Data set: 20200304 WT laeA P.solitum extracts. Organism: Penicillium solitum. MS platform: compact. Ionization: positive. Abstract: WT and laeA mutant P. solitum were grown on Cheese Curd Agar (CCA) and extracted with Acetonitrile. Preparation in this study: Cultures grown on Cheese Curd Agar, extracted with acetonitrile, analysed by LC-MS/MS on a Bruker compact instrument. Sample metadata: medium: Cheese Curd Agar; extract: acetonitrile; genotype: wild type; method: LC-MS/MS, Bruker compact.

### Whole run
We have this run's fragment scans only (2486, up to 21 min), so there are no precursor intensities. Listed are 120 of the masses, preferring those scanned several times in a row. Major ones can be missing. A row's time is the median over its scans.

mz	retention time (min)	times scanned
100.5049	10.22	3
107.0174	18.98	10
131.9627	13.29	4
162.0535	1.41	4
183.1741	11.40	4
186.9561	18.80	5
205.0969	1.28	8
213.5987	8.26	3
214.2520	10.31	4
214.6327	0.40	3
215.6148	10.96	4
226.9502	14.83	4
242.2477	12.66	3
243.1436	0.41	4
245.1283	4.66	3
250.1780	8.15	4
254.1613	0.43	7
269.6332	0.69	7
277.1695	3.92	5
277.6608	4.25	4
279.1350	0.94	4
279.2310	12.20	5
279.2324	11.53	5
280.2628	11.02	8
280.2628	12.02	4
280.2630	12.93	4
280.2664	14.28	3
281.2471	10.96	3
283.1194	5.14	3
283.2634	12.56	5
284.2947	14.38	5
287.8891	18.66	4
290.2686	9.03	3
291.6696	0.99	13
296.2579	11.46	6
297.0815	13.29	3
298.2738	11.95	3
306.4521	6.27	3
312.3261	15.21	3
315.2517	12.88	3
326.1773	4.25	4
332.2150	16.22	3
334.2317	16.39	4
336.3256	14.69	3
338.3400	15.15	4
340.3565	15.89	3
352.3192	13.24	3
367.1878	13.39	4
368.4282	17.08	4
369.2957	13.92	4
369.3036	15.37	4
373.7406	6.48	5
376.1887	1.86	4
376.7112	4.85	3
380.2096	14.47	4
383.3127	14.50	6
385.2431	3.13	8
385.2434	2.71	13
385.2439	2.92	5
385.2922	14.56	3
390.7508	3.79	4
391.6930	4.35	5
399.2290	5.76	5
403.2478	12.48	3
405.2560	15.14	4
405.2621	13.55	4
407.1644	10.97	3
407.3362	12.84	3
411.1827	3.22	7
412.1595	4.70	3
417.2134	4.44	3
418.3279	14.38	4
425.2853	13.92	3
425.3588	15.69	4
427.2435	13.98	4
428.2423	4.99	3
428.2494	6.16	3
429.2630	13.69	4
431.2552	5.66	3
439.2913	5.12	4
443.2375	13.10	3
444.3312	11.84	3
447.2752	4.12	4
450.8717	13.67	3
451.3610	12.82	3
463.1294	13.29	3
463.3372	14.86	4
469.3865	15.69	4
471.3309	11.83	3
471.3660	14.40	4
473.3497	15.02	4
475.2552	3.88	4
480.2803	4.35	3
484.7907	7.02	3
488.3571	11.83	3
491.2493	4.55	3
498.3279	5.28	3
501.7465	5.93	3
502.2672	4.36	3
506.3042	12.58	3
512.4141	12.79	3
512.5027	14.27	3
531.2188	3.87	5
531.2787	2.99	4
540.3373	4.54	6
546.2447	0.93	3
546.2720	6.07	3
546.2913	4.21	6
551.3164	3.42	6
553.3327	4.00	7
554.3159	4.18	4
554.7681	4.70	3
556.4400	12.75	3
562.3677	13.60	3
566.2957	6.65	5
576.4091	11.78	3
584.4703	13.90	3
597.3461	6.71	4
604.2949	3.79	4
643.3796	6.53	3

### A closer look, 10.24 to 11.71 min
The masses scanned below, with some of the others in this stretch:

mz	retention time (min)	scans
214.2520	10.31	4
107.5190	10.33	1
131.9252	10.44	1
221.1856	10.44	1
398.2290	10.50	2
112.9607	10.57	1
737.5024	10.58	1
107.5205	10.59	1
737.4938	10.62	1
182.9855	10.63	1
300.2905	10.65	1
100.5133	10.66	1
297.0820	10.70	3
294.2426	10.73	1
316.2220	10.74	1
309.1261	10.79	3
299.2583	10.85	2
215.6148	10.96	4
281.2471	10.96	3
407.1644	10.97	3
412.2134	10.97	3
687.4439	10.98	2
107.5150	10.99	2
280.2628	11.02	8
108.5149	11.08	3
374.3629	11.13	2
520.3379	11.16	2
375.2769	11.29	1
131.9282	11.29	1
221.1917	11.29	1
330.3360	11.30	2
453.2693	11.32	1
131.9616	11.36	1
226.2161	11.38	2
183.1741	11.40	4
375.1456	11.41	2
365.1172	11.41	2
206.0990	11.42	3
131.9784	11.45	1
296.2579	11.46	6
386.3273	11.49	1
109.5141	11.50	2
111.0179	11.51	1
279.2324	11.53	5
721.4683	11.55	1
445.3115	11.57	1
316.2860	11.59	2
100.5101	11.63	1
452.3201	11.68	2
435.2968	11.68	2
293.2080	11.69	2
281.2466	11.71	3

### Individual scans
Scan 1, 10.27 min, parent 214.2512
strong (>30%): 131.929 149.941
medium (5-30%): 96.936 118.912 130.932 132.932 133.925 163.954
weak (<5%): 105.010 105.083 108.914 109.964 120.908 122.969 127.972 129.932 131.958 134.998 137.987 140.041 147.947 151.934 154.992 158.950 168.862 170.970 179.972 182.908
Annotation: Best ion formula, uncertain: C14H32N+. A better scan would help confirm this. Some main peaks are unassigned, so the spectrum may be mixed.

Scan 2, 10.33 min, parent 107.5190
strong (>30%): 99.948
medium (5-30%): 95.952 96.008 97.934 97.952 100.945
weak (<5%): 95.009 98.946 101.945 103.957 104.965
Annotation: Reads as inorganic or metal-containing ion.

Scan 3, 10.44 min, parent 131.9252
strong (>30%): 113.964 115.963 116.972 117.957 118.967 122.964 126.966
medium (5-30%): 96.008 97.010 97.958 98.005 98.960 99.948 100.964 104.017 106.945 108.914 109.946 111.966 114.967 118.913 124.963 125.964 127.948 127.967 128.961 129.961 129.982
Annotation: Reads as inorganic or metal-containing ion.

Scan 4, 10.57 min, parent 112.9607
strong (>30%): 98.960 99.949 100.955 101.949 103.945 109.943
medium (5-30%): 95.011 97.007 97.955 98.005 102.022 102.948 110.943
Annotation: Reads as inorganic or metal-containing ion.

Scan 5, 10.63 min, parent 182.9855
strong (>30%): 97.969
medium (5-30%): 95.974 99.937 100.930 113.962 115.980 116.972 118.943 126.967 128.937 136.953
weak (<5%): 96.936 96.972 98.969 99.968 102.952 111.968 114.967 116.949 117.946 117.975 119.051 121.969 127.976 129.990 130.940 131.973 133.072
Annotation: Reads as inorganic or metal-containing ion.

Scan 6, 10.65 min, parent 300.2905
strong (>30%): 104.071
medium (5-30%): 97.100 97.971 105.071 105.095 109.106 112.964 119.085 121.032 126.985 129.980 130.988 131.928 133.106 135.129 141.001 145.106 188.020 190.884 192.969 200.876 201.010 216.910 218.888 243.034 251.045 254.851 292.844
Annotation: Best ion formula, uncertain: C18H38NO2+. Some main peaks are unassigned, so the spectrum may be mixed.

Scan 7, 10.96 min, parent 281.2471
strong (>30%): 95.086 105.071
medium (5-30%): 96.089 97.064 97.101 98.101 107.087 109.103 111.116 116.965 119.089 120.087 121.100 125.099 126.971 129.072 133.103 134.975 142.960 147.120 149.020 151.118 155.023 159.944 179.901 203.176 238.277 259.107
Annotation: The ion is C18H33O2+.
Fragment ions:
  95.086 C7H11+
  97.064 C6H9O+
  97.101 C7H13+
  105.071 C8H9+
  107.087 C8H11+
  109.103 C8H13+
  111.116 C8H15+
  121.100 C9H13+

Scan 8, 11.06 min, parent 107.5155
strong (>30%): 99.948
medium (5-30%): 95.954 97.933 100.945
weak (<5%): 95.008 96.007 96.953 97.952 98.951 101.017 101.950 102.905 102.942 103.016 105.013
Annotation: Reads as inorganic or metal-containing ion.

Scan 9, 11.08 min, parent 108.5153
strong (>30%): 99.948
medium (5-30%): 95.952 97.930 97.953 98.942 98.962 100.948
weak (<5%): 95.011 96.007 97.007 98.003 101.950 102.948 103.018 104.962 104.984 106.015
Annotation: Reads as inorganic or metal-containing ion.

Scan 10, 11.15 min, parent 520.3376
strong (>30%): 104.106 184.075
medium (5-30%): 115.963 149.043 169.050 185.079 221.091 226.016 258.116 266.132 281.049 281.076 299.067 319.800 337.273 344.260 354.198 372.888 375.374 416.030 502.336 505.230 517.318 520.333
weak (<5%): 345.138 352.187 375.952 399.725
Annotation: Tentatively the lipid LPC 18:2 (C26H50NO7P, [M+H]+).
Fragment ions:
  104.106 C5H14NO+
  169.050 C8H9O4+
  281.076 C10H18O7P+
  337.273 C21H37O3+
  352.187 C15H31NO6P+

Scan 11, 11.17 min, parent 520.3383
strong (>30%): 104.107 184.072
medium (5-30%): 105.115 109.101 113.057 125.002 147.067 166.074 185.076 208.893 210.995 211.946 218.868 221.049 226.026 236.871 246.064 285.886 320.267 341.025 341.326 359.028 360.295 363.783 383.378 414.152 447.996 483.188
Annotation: Tentatively the lipid LPC 18:2 (C26H50NO7P, [M+H]+).
Fragment ions:
  104.107 C5H14NO+
  109.101 C8H13+
  147.067 C6H11O4+
  184.072 C5H15NO4P+
  226.026 C9H9NO4P+

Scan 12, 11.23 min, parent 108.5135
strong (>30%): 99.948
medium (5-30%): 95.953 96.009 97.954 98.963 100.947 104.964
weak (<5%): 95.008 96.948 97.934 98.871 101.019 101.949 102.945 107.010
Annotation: Reads as inorganic or metal-containing ion.

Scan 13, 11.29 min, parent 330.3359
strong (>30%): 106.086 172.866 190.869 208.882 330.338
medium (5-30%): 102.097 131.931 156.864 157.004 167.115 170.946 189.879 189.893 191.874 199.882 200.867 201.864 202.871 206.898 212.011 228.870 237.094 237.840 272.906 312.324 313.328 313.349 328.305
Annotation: Best ion formula, uncertain: C20H44NO2+. A better scan would help confirm this. Some main peaks are unassigned, so the spectrum may be mixed.

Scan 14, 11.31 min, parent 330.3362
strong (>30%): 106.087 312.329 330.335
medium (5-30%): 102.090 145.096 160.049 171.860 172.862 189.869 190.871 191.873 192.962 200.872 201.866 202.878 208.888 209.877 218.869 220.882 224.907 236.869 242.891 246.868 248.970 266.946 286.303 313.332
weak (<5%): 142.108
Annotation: Best ion formula, uncertain: C20H44NO2+.

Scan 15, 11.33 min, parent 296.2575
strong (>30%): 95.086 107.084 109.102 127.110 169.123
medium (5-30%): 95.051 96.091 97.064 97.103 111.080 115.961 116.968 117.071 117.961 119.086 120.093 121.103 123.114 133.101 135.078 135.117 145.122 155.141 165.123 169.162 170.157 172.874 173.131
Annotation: Best ion formula, uncertain: C18H34NO2+.
Fragment ions:
  95.051 C6H7O+
  95.086 C7H11+
  97.064 C6H9O+
  97.103 C7H13+
  107.084 C8H11+
  109.102 C8H13+
  111.080 C7H11O+
  117.071 C9H9+
  119.086 C9H11+
  127.110 C8H15O+
  133.101 C10H13+
  135.117 C10H15+
  145.122 C8H17O2+
  169.123 C10H17O2+

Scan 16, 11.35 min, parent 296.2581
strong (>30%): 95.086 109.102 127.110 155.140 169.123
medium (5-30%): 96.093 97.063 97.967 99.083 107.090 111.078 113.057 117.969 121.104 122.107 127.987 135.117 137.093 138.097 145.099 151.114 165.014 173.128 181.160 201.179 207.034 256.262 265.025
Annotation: Best ion formula, uncertain: C18H34NO2+.
Fragment ions:
  95.086 C7H11+
  97.063 C6H9O+
  109.102 C8H13+
  127.110 C8H15O+
  135.117 C10H15+
  145.099 C11H13+
  169.123 C10H17O2+
  181.160 C12H21O+

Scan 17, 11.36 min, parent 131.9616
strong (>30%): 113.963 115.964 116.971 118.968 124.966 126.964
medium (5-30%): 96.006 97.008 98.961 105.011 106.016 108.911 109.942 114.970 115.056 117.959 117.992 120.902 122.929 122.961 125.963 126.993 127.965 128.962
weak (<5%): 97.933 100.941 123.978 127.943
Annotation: Reads as inorganic or metal-containing ion.

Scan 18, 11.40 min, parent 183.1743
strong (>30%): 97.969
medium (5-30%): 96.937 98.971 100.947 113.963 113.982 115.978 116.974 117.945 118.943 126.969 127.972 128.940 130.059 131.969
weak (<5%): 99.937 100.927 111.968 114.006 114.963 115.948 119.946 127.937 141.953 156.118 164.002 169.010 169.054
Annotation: Best ion formula, uncertain: C12H23O+. The call may need more than this one scan. Some main peaks are unassigned, so the spectrum may be mixed.

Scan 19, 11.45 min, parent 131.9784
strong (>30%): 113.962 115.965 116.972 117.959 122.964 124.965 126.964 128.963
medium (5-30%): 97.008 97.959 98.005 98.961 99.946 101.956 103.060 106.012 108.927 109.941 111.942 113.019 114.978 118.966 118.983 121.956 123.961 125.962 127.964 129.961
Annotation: Reads as inorganic or metal-containing ion.

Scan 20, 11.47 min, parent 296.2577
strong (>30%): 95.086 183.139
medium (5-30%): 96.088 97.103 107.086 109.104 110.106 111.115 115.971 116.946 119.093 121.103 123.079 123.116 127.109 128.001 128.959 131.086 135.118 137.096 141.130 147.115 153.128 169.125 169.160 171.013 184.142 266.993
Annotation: Best ion formula, uncertain: C18H34NO2+.
Fragment ions:
  95.086 C7H11+
  97.103 C7H13+
  107.086 C8H11+
  111.115 C8H15+
  121.103 C9H13+
  123.079 C8H11O+
  123.116 C9H15+
  131.086 C10H11+
  135.118 C10H15+
  137.096 C9H13O+
  147.115 C11H15+
  153.128 C10H17O+
  169.160 C11H21O+
  183.139 C11H19O2+

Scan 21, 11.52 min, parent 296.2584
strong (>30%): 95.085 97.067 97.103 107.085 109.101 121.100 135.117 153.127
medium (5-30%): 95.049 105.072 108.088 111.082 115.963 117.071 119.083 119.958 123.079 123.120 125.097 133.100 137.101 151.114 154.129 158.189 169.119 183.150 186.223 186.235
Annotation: Best ion formula, uncertain: C18H34NO2+.
Fragment ions:
  95.049 C6H7O+
  95.085 C7H11+
  97.103 C7H13+
  107.085 C8H11+
  109.101 C8H13+
  111.082 C7H11O+
  117.071 C9H9+
  121.100 C9H13+
  123.079 C8H11O+
  125.097 C8H13O+
  133.100 C10H13+
  135.117 C10H15+
  151.114 C10H15O+
  153.127 C10H17O+
  158.189 C10H24N+
  186.223 C12H28N+

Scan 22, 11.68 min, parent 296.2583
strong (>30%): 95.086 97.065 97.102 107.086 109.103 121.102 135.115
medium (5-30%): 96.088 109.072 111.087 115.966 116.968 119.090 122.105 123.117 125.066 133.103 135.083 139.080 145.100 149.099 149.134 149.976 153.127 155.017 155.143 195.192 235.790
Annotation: The ion is C18H34NO2+.
Fragment ions:
  95.086 C7H11+
  97.065 C6H9O+
  97.102 C7H13+
  107.086 C8H11+
  109.103 C8H13+
  121.102 C9H13+
  123.117 C9H15+
  133.103 C10H13+
  135.115 C10H15+
  145.100 C11H13+
  149.134 C11H17+
  153.127 C10H17O+
  155.143 C10H19O+

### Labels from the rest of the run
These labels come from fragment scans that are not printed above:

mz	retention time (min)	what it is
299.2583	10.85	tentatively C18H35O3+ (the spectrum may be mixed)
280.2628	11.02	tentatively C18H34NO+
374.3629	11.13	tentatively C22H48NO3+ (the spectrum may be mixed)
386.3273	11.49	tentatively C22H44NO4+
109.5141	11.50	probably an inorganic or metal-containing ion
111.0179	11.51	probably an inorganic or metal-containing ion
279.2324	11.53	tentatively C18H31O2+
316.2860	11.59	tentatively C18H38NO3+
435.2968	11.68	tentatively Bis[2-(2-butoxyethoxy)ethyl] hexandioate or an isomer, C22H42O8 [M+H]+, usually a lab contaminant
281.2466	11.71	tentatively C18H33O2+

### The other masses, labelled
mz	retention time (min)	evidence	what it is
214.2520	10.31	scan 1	tentatively C14H32N+ (the spectrum may be mixed)
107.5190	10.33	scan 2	probably an inorganic or metal-containing ion
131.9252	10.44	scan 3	probably an inorganic or metal-containing ion
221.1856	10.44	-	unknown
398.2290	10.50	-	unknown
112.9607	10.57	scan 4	probably an inorganic or metal-containing ion
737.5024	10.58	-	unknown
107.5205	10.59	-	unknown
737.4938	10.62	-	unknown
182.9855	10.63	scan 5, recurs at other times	probably an inorganic or metal-containing ion (perhaps background, or a peak's tail)
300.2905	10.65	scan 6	tentatively C18H38NO2+ (the spectrum may be mixed)
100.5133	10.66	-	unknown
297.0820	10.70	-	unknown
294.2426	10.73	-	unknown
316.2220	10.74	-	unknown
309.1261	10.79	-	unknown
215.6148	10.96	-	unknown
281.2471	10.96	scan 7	C18H33O2+
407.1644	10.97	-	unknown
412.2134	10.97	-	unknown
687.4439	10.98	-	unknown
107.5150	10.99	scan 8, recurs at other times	probably an inorganic or metal-containing ion (perhaps background, or a peak's tail)
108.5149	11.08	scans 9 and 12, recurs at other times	probably an inorganic or metal-containing ion (perhaps background, or a peak's tail)
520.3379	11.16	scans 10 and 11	tentatively LPC 18:2, C26H50NO7P [M+H]+
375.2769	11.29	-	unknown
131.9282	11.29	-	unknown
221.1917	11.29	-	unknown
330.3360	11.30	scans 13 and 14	tentatively C20H44NO2+ (the spectrum may be mixed)
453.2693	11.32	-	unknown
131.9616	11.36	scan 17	probably an inorganic or metal-containing ion
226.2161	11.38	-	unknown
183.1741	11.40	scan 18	tentatively C12H23O+ (the spectrum may be mixed)
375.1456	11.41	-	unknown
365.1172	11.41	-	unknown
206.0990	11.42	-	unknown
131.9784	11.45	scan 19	probably an inorganic or metal-containing ion
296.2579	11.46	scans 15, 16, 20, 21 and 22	tentatively C18H34NO2+
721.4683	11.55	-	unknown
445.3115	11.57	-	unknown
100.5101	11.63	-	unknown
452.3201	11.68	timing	probably [M+NH4]+ of the molecule that gives 435.2968 (tentatively Bis[2-(2-butoxyethoxy)ethyl] hexandioate or an isomer), usually a lab contaminant
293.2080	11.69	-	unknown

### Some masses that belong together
- At 11.68 min, 2 masses probably come from one molecule, tentatively Bis[2-(2-butoxyethoxy)ethyl] hexandioate or an isomer (C22H42O8), usually a lab contaminant: 435.2968 [M+H]+ and 452.3201 [M+NH4]+.